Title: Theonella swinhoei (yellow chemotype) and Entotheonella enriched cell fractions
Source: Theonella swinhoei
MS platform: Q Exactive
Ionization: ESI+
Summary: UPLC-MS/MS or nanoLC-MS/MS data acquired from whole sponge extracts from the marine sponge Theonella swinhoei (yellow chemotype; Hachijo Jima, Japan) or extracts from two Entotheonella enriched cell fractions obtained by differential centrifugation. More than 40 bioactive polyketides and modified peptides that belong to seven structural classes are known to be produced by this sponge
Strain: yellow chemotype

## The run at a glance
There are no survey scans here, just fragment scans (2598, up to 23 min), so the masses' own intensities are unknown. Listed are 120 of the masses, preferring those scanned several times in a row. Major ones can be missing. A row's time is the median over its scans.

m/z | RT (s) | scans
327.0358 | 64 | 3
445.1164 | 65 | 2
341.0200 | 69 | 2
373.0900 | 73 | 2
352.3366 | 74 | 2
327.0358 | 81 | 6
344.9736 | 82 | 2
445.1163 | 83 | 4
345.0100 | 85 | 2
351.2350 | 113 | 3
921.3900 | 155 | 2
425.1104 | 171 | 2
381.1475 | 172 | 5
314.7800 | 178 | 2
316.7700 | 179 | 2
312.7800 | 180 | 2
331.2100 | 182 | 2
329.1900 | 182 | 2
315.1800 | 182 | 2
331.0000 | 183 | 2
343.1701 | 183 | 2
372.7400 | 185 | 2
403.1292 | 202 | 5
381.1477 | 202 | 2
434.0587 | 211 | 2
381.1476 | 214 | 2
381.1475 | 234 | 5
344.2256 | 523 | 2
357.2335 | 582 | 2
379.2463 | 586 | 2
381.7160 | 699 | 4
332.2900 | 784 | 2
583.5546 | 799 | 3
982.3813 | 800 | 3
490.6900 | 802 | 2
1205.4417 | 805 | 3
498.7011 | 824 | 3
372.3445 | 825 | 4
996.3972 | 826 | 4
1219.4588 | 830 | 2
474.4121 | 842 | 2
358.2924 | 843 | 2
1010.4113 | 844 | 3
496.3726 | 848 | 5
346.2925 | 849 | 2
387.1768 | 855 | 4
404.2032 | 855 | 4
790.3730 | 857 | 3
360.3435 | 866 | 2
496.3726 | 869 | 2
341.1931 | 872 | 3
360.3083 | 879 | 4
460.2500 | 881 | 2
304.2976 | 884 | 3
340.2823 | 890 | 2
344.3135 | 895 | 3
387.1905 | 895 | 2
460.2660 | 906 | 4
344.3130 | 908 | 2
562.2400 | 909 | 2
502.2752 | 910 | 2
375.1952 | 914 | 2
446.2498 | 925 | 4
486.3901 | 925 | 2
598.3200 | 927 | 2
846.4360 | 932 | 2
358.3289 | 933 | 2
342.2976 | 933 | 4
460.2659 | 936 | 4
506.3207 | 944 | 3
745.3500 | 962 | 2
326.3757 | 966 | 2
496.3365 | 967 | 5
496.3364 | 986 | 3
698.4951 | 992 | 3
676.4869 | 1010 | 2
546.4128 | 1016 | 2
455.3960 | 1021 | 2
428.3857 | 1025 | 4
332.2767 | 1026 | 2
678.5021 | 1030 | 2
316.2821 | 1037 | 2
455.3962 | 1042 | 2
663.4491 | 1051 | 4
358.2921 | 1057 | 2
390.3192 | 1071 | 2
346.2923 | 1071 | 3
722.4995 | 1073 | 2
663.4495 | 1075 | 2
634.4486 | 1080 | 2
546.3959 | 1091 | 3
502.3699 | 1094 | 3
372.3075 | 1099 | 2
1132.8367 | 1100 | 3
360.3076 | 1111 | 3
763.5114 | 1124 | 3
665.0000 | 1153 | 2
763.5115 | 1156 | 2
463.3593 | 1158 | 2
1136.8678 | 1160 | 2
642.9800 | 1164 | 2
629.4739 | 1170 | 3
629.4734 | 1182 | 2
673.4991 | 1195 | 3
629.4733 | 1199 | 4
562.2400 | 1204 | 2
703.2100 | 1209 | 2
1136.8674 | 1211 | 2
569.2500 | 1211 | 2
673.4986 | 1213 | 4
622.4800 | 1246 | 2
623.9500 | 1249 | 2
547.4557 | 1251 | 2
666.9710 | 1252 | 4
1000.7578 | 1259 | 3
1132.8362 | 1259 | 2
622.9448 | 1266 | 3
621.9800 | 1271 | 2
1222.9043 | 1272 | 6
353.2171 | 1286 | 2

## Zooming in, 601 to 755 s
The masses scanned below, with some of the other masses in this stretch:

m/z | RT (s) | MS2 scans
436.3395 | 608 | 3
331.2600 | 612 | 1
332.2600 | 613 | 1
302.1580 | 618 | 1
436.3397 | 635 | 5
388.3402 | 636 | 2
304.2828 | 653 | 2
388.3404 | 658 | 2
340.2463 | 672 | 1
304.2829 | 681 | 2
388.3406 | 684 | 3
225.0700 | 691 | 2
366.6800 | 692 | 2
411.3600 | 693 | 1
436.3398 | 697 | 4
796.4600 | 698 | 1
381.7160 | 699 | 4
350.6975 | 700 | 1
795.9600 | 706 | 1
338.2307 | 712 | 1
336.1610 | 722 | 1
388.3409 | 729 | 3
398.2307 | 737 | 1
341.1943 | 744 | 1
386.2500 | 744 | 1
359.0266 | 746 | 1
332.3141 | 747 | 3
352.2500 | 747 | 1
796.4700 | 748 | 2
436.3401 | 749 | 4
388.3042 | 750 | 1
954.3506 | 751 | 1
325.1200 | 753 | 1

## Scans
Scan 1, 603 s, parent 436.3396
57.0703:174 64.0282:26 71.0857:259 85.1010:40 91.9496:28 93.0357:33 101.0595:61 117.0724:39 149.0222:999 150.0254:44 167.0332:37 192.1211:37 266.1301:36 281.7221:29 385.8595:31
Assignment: C26H46NO4+; most likely C26H42O4 as [M+NH4]+. No structure assigned. Estimated probability 0.89. Class: Benzene and substituted derivatives.
Candidates for C26H42O4 [M+NH4]+, with the chance of each: Dinonyl phthalate, CCCCCCCCCOC(=O)c1ccccc1C(=O)OCCCCCCCCC 0.11; Octyl decyl phthalate, CCCCCCCCCCOC(=O)c1ccccc1C(=O)OCCCCCCCC 0.05; 1-O-heptyl 2-O-undecyl benzene-1,2-dicarboxylate, CCCCCCCCCCCOC(=O)c1ccccc1C(=O)OCCCCCCC 0.04; bis(2-ethylheptyl) benzene-1,2-dicarboxylate, CCCCCC(CC)COC(=O)c1ccccc1C(=O)OCC(CC)CCCCC 0.03; something else 0.77
Annotated peaks: 57.0703 C4H9+; 71.0857 C5H11+; 85.1010 C6H13+; 101.0595 C5H9O2+; 149.0222 C8H5O3+

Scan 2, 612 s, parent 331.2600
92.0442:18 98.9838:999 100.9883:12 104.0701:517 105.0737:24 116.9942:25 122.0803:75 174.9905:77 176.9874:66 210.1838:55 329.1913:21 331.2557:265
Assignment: Small ions: 122.0803 C4H12NO3+, 104.0701 C4H10NO2+.

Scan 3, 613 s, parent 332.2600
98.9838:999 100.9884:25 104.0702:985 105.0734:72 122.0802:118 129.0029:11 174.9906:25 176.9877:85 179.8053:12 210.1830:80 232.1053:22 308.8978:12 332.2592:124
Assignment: Small ions: 122.0802 C4H12NO3+, 104.0702 C4H10NO2+.

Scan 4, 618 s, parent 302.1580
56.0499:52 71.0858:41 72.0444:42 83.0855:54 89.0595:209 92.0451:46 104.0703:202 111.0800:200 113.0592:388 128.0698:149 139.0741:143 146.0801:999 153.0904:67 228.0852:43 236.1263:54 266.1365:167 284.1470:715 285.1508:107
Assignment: C14H24NO6+; most likely C14H23NO6 as [M+H]+. No structure assigned. Estimated probability 0.94.
Candidates for C14H23NO6 [M+H]+, with the chance of each: CC1C(CO)=CC(NC2C(O)CC3OCC2O3)C(O)C1O 0.15; something else 0.85
Annotated peaks: 56.0499 C3H6N+; 71.0858 C5H11+; 72.0444 C3H6NO+; 83.0855 C6H11+; 89.0595 C4H9O2+; 104.0703 C4H10NO2+ (C10H14O4 lost); 111.0800 C7H11O+ (C7H13NO5 lost); 113.0592 C6H9O2+ (C8H15NO4 lost); 128.0698 C6H10NO2+ (C8H14O4 lost); 139.0741 C8H11O2+ (C6H13NO4 lost); 146.0801 C6H12NO3+ (C8H12O3 lost); 153.0904 C9H13O2+ (C5H11NO4 lost); 228.0852 C10H14NO5+ (C4H10O lost); 236.1263 C13H18NO3+; 266.1365 C14H20NO4+ (2 H2O lost); 284.1470 C14H22NO5+ (H2O lost)

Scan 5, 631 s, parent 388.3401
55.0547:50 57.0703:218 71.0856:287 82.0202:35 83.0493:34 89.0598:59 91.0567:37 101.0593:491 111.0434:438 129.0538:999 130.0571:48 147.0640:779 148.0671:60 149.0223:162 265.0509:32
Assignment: [M+NH4]+ of C22H42O4, probably Di(2-ethylhexyl) adipate, CCCCC(CC)COC(=O)CCCCC(=O)OCC(CC)CCCC. Estimated probability 0.77. Class: Fatty Acyls.
Candidates for C22H42O4 [M+NH4]+, with the chance of each: Di(2-ethylhexyl) adipate, CCCCC(CC)COC(=O)CCCCC(=O)OCC(CC)CCCC 0.77; something else 0.23
Annotated peaks: 55.0547 C4H7+; 57.0703 C4H9+; 71.0856 C5H11+; 101.0593 C5H9O2+; 111.0434 C6H7O2+; 129.0538 C6H9O3+; 147.0640 C6H11O4+

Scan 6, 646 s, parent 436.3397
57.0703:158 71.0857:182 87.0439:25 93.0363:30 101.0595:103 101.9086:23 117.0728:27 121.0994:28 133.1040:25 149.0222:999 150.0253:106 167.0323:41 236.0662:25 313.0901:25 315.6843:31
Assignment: C26H46NO4+; most likely C26H42O4 as [M+NH4]+. No structure assigned. Estimated probability 0.89. Class: Benzene and substituted derivatives.
Candidates for C26H42O4 [M+NH4]+, with the chance of each: Dinonyl phthalate, CCCCCCCCCOC(=O)c1ccccc1C(=O)OCCCCCCCCC 0.11; Octyl decyl phthalate, CCCCCCCCCCOC(=O)c1ccccc1C(=O)OCCCCCCCC 0.05; 1-O-heptyl 2-O-undecyl benzene-1,2-dicarboxylate, CCCCCCCCCCCOC(=O)c1ccccc1C(=O)OCCCCCCC 0.04; bis(2-ethylheptyl) benzene-1,2-dicarboxylate, CCCCCC(CC)COC(=O)c1ccccc1C(=O)OCC(CC)CCCCC 0.03; something else 0.77
Annotated peaks: 57.0703 C4H9+; 71.0857 C5H11+; 101.0595 C5H9O2+; 149.0222 C8H5O3+; 167.0323 C8H7O4+

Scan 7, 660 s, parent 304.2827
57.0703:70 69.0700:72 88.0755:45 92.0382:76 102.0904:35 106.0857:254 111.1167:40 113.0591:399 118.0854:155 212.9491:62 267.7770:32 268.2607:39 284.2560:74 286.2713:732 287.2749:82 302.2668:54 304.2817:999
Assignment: Ion formula C17H38NO3+; adduct and structure open. Estimated probability 0.99.
Annotated peaks: 57.0703 C4H9+; 69.0700 C5H9+; 88.0755 C4H10NO+; 102.0904 C5H12NO+; 106.0857 C4H12NO2+ (C13H26O lost); 111.1167 C8H15+; 113.0591 C6H9O2+; 118.0854 C5H12NO2+ (C12H26O lost); 268.2607 C17H34NO+ (2 H2O lost); 286.2713 C17H36NO2+ (H2O lost); 304.2817 C17H38NO3+ (precursor)

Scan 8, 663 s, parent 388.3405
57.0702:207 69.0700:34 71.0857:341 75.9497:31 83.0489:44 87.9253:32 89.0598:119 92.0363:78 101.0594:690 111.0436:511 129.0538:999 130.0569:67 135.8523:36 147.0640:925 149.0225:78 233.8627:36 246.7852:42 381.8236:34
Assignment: [M+NH4]+ of C22H42O4, probably Di(2-ethylhexyl) adipate, CCCCC(CC)COC(=O)CCCCC(=O)OCC(CC)CCCC. Estimated probability 0.77. Class: Fatty Acyls.
Candidates for C22H42O4 [M+NH4]+, with the chance of each: Di(2-ethylhexyl) adipate, CCCCC(CC)COC(=O)CCCCC(=O)OCC(CC)CCCC 0.77; something else 0.23
Annotated peaks: 57.0702 C4H9+; 71.0857 C5H11+; 83.0489 C5H7O+; 101.0594 C5H9O2+; 111.0436 C6H7O2+; 129.0538 C6H9O3+; 147.0640 C6H11O4+

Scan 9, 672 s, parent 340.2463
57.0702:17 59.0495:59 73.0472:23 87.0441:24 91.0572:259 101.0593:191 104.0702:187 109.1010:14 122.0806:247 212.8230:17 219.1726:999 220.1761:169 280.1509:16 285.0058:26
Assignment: C19H34NO4+; most likely C19H33NO4 as [M+H]+. No structure assigned. Estimated probability 0.95. Class: Benzene and substituted derivatives.
Candidates for C19H33NO4 [M+H]+, with the chance of each: CC(C)(C)c1cc(CNC(CO)(CO)CO)cc(C(C)(C)C)c1O (in silico) 0.15; CC(C)(C)c1cc(C[N+]([O-])(CCO)CCO)cc(C(C)(C)C)c1O (in silico) 0.05; something else 0.80
Annotated peaks: 59.0495 C3H7O+; 101.0593 C5H9O2+; 104.0702 C4H10NO2+; 122.0806 C4H12NO3+; 219.1726 C15H23O+ (C4H11NO3 lost)

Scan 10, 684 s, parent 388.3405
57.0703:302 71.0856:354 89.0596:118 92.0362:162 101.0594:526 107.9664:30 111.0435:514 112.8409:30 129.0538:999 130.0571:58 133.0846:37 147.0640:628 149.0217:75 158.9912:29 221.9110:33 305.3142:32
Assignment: [M+NH4]+ of C22H42O4, probably Di(2-ethylhexyl) adipate, CCCCC(CC)COC(=O)CCCCC(=O)OCC(CC)CCCC. Estimated probability 0.77. Class: Fatty Acyls.
Candidates for C22H42O4 [M+NH4]+, with the chance of each: Di(2-ethylhexyl) adipate, CCCCC(CC)COC(=O)CCCCC(=O)OCC(CC)CCCC 0.77; something else 0.23
Annotated peaks: 57.0703 C4H9+; 71.0856 C5H11+; 101.0594 C5H9O2+; 111.0435 C6H7O2+; 129.0538 C6H9O3+; 147.0640 C6H11O4+

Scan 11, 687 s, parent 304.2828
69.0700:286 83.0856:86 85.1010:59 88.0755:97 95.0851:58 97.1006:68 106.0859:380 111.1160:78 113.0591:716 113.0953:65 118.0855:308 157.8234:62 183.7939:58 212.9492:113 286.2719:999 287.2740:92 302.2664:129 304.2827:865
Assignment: Ion formula C17H38NO3+; adduct and structure open. Estimated probability 0.99.
Annotated peaks: 69.0700 C5H9+; 83.0856 C6H11+; 85.1010 C6H13+; 88.0755 C4H10NO+; 95.0851 C7H11+; 97.1006 C7H13+; 106.0859 C4H12NO2+ (C13H26O lost); 111.1160 C8H15+; 113.0591 C6H9O2+; 113.0953 C7H13O+; 118.0855 C5H12NO2+ (C12H26O lost); 286.2719 C17H36NO2+ (H2O lost); 304.2827 C17H38NO3+ (precursor)

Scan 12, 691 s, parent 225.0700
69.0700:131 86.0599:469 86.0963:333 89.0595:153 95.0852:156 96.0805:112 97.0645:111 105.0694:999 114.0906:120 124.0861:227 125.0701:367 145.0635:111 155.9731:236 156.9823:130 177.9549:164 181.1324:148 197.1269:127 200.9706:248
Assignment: Small ions: 125.0701 C6H9N2O+, 105.0694 C8H9+, 97.0645 C6H9O+, 96.0805 C6H10N+, 95.0852 C7H11+, 86.0599 C4H8NO+, 69.0700 C5H9+.

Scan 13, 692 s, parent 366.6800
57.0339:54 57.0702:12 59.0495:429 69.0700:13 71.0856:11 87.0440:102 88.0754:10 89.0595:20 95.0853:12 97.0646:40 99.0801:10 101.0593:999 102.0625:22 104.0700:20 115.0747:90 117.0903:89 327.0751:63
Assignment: Small ions: 117.0903 C6H13O2+, 115.0747 C6H11O2+, 101.0593 C5H9O2+, 87.0440 C4H7O2+, 59.0495 C3H7O+, 57.0339 C3H5O+.

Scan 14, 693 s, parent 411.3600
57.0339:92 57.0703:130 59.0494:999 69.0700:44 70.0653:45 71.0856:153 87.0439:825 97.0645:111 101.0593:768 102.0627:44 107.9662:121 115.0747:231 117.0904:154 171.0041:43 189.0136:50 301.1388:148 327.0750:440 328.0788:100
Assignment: Small ions: 117.0904 C6H13O2+, 115.0747 C6H11O2+, 101.0593 C5H9O2+, 97.0645 C6H9O+, 87.0439 C4H7O2+, 71.0856 C5H11+, 59.0494 C3H7O+, 57.0703 C4H9+, 57.0339 C3H5O+.

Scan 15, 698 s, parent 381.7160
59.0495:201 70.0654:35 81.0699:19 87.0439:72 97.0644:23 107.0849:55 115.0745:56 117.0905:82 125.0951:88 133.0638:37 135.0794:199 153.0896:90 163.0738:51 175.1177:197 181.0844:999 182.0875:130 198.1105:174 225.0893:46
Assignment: Small ions: 117.0905 C6H13O2+, 107.0849 C8H11+, 87.0439 C4H7O2+, 59.0495 C3H7O+.

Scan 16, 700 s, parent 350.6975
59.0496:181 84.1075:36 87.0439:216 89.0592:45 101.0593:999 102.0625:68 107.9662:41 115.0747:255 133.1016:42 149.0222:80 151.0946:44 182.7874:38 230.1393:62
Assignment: Small ions: 115.0747 C6H11O2+, 101.0593 C5H9O2+, 87.0439 C4H7O2+, 59.0496 C3H7O+.

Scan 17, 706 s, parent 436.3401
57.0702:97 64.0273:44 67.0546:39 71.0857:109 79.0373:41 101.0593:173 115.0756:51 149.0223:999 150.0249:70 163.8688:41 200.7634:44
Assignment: [M+NH4]+ of C26H42O4; probably Diisononyl phthalate, CC(C)CCCCCCOC(=O)c1ccccc1C(=O)OCCCCCCC(C)C or a near isomer. Estimated probability 0.84. Class: Benzene and substituted derivatives.
Candidates for C26H42O4 [M+NH4]+, with the chance of each: Diisononyl phthalate, CC(C)CCCCCCOC(=O)c1ccccc1C(=O)OCCCCCCC(C)C 0.39; Bis(3,5,5-trimethylhexyl) phthalate, CC(CCOC(=O)c1ccccc1C(=O)OCCC(C)CC(C)(C)C)CC(C)(C)C 0.06; Dinonyl phthalate, CCCCCCCCCOC(=O)c1ccccc1C(=O)OCCCCCCCCC 0.04; something else 0.51
Annotated peaks: 57.0702 C4H9+; 71.0857 C5H11+; 101.0593 C5H9O2+; 115.0756 C6H11O2+; 149.0223 C8H5O3+

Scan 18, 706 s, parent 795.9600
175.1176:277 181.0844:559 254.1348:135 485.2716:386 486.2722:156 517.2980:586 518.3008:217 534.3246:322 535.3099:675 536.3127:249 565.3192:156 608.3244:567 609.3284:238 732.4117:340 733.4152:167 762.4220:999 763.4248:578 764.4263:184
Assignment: Not annotated.

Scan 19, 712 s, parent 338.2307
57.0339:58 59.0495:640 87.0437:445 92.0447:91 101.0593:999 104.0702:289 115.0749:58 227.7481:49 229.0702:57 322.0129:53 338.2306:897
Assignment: Tentative composition C19H32NO4+. Estimated probability 0.68.
Annotated peaks: 57.0339 C3H5O+; 59.0495 C3H7O+; 87.0437 C4H7O2+; 101.0593 C5H9O2+; 104.0702 C4H10NO2+; 115.0749 C6H11O2+; 338.2306 C19H32NO4+ (precursor)

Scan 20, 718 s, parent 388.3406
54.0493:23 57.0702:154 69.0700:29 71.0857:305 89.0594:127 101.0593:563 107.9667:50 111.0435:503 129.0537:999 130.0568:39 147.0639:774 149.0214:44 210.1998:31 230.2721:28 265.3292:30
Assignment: [M+NH4]+ of C22H42O4, probably Di(2-ethylhexyl) adipate, CCCCC(CC)COC(=O)CCCCC(=O)OCC(CC)CCCC. Estimated probability 0.78. Class: Fatty Acyls.
Candidates for C22H42O4 [M+NH4]+, with the chance of each: Di(2-ethylhexyl) adipate, CCCCC(CC)COC(=O)CCCCC(=O)OCC(CC)CCCC 0.78; something else 0.22
Annotated peaks: 57.0702 C4H9+; 71.0857 C5H11+; 101.0593 C5H9O2+; 111.0435 C6H7O2+; 129.0537 C6H9O3+; 147.0639 C6H11O4+

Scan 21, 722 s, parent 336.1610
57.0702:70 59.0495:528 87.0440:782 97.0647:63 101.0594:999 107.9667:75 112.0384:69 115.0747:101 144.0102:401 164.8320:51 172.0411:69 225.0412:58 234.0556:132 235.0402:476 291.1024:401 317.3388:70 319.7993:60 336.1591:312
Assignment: Tentative composition C18H26NO3S+. Estimated probability 0.51.
Annotated peaks: 57.0702 C4H9+; 59.0495 C3H7O+; 87.0440 C4H7O2+; 97.0647 C6H9O+; 101.0594 C5H9O2+; 112.0384 C5H6NO2+; 115.0747 C6H11O2+; 144.0102 C5H6NO2S+ (C13H20O lost); 172.0411 C7H10NO2S+ (C11H16O lost); 235.0402 C12H11O3S+ (C6H15N lost); 291.1024 C16H19O3S+ (C2H7N lost); 336.1591 C18H26NO3S+ (precursor)

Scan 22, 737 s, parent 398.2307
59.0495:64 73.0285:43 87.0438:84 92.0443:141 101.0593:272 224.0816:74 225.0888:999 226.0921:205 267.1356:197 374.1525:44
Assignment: Ion formula C24H32NO4+; adduct and structure open. Estimated probability 0.96.
Annotated peaks: 59.0495 C3H7O+; 73.0285 C3H5O2+; 87.0438 C4H7O2+; 101.0593 C5H9O2+; 225.0888 C15H13O2+ (C9H19NO2 lost); 267.1356 C18H19O2+ (C6H13NO2 lost)

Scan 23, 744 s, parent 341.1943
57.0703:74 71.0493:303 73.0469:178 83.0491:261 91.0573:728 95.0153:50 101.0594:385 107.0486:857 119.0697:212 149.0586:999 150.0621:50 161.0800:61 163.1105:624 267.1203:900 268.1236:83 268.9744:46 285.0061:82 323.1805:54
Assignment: C18H29O6+; most likely C18H28O6 as [M+H]+. No structure assigned. Estimated probability 0.96. Class: Benzene and substituted derivatives.
Candidates for C18H28O6 [M+H]+, with the chance of each: CC(C)(C)c1cc(CCC(=O)OCC(CO)(CO)CO)ccc1O (in silico) 0.21; something else 0.79
Annotated peaks: 57.0703 C4H9+; 71.0493 C4H7O+; 83.0491 C5H7O+; 101.0594 C5H9O2+; 107.0486 C7H7O+; 119.0697 C5H11O3+; 149.0586 C9H9O2+ (C9H20O4 lost); 161.0800 C7H13O4+ (C11H16O2 lost); 163.1105 C11H15O+ (C7H14O5 lost); 267.1203 C14H19O5+ (C4H10O lost)

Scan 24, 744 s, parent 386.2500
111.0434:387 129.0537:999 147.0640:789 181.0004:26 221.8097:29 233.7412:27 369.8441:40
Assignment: Small ions: 111.0434 C6H7O2+. Candidate ion formulas, none certain: C20H36NO6+, score 0.40.

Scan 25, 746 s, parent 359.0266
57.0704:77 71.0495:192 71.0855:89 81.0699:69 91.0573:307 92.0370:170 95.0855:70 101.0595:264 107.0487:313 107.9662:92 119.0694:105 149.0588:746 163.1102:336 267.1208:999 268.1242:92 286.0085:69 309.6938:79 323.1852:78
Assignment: Small ions: 119.0694 C5H11O3+, 107.0487 C7H7O+, 101.0595 C5H9O2+, 95.0855 C7H11+, 81.0699 C6H9+, 71.0855 C5H11+, 71.0495 C4H7O+.

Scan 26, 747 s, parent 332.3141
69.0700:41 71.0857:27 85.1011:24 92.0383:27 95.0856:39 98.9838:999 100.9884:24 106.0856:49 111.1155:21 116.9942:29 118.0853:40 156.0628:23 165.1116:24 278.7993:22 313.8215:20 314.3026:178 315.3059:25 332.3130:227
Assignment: Ion formula C19H42NO3+; adduct and structure open. Some main peaks are unassigned, so the spectrum may be mixed.

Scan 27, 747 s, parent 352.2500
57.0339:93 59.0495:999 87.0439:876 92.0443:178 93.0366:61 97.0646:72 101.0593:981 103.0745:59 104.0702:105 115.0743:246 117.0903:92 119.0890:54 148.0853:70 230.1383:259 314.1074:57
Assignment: Small ions: 117.0903 C6H13O2+, 104.0702 C4H10NO2+, 101.0593 C5H9O2+, 97.0646 C6H9O+, 87.0439 C4H7O2+, 59.0495 C3H7O+, 57.0339 C3H5O+. Candidate ion formulas, none certain: C17H38NO4S+, score 0.45.

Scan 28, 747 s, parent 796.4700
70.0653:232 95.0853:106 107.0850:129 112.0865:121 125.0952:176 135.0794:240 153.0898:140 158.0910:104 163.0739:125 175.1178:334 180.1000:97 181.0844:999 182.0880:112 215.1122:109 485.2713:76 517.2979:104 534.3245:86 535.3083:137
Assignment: Small ions: 158.0910 C6H12N3O2+, 112.0865 C5H10N3+, 107.0850 C8H11+, 95.0853 C7H11+, 70.0653 C4H8N+. Possible markers: 70.0653 (proline immonium).

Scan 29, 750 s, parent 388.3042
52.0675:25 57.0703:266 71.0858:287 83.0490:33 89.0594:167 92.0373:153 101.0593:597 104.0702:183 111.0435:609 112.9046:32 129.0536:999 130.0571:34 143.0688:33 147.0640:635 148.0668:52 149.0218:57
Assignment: Ion formula C21H42NO5+; adduct and structure open. Estimated probability 0.98.
Annotated peaks: 57.0703 C4H9+; 71.0858 C5H11+; 101.0593 C5H9O2+; 104.0702 C4H10NO2+; 111.0435 C6H7O2+; 129.0536 C6H9O3+; 147.0640 C6H11O4+

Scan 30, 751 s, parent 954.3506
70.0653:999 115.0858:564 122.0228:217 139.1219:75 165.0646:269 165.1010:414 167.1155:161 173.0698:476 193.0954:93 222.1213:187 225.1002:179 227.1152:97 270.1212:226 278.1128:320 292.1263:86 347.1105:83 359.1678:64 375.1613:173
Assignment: Small ions: 139.1219 C8H15N2+, 115.0858 C5H11N2O+, 70.0653 C4H8N+. Possible markers: 70.0653 (proline immonium).

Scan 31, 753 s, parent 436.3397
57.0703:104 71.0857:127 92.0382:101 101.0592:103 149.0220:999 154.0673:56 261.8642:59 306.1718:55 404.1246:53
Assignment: [M+NH4]+ of C26H42O4; probably Diisononyl phthalate, CC(C)CCCCCCOC(=O)c1ccccc1C(=O)OCCCCCCC(C)C or a near isomer. Estimated probability 0.84. Class: Benzene and substituted derivatives.
Candidates for C26H42O4 [M+NH4]+, with the chance of each: Diisononyl phthalate, CC(C)CCCCCCOC(=O)c1ccccc1C(=O)OCCCCCCC(C)C 0.39; Bis(3,5,5-trimethylhexyl) phthalate, CC(CCOC(=O)c1ccccc1C(=O)OCCC(C)CC(C)(C)C)CC(C)(C)C 0.06; Dinonyl phthalate, CCCCCCCCCOC(=O)c1ccccc1C(=O)OCCCCCCCCC 0.04; something else 0.51
Annotated peaks: 57.0703 C4H9+; 71.0857 C5H11+; 101.0592 C5H9O2+; 149.0220 C8H5O3+

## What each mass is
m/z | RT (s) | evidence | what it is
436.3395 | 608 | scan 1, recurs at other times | probably C26H42O4 [M+NH4]+ (perhaps background, or a peak's tail)
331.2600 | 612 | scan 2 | not assigned
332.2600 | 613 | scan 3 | not assigned
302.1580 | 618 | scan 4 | probably C14H23NO6 [M+H]+
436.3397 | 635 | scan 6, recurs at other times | probably C26H42O4 [M+NH4]+ (perhaps background, or a peak's tail)
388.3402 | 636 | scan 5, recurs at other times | likely Di(2-ethylhexyl) adipate, C22H42O4 [M+NH4]+, usually a lab contaminant (perhaps background, or a peak's tail)
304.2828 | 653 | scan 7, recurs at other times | C17H38NO3+ (perhaps background, or a peak's tail)
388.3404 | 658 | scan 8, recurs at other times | likely Di(2-ethylhexyl) adipate, C22H42O4 [M+NH4]+, usually a lab contaminant (perhaps background, or a peak's tail)
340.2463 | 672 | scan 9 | probably C19H33NO4 [M+H]+
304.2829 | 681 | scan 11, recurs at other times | C17H38NO3+ (perhaps background, or a peak's tail)
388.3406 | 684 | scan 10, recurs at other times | likely Di(2-ethylhexyl) adipate, C22H42O4 [M+NH4]+, usually a lab contaminant (perhaps background, or a peak's tail)
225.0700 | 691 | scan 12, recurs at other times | not assigned (perhaps background, or a peak's tail)
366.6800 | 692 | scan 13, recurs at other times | not assigned (perhaps background, or a peak's tail)
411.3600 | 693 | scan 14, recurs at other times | not assigned (perhaps background, or a peak's tail)
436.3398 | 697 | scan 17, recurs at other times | likely Diisononyl phthalate or an isomer, C26H42O4 [M+NH4]+, usually a lab contaminant (perhaps background, or a peak's tail)
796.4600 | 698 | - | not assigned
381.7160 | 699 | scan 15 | not assigned
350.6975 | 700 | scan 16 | not assigned
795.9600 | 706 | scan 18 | not assigned
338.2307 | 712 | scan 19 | tentatively C19H32NO4+
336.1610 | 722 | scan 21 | tentatively C18H26NO3S+
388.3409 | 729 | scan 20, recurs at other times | likely Di(2-ethylhexyl) adipate, C22H42O4 [M+NH4]+, usually a lab contaminant (perhaps background, or a peak's tail)
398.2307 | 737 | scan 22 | C24H32NO4+
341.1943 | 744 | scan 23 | probably C18H28O6 [M+H]+
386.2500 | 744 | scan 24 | not assigned
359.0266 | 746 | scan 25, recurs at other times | not assigned (perhaps background, or a peak's tail)
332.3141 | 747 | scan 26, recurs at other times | probably C19H42NO3+ (the spectrum may be mixed) (perhaps background, or a peak's tail)
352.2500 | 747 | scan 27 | not assigned
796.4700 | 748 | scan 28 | not assigned
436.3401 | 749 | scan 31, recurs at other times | likely Diisononyl phthalate or an isomer, C26H42O4 [M+NH4]+, usually a lab contaminant (perhaps background, or a peak's tail)
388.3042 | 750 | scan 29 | C21H42NO5+
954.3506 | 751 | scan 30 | not assigned
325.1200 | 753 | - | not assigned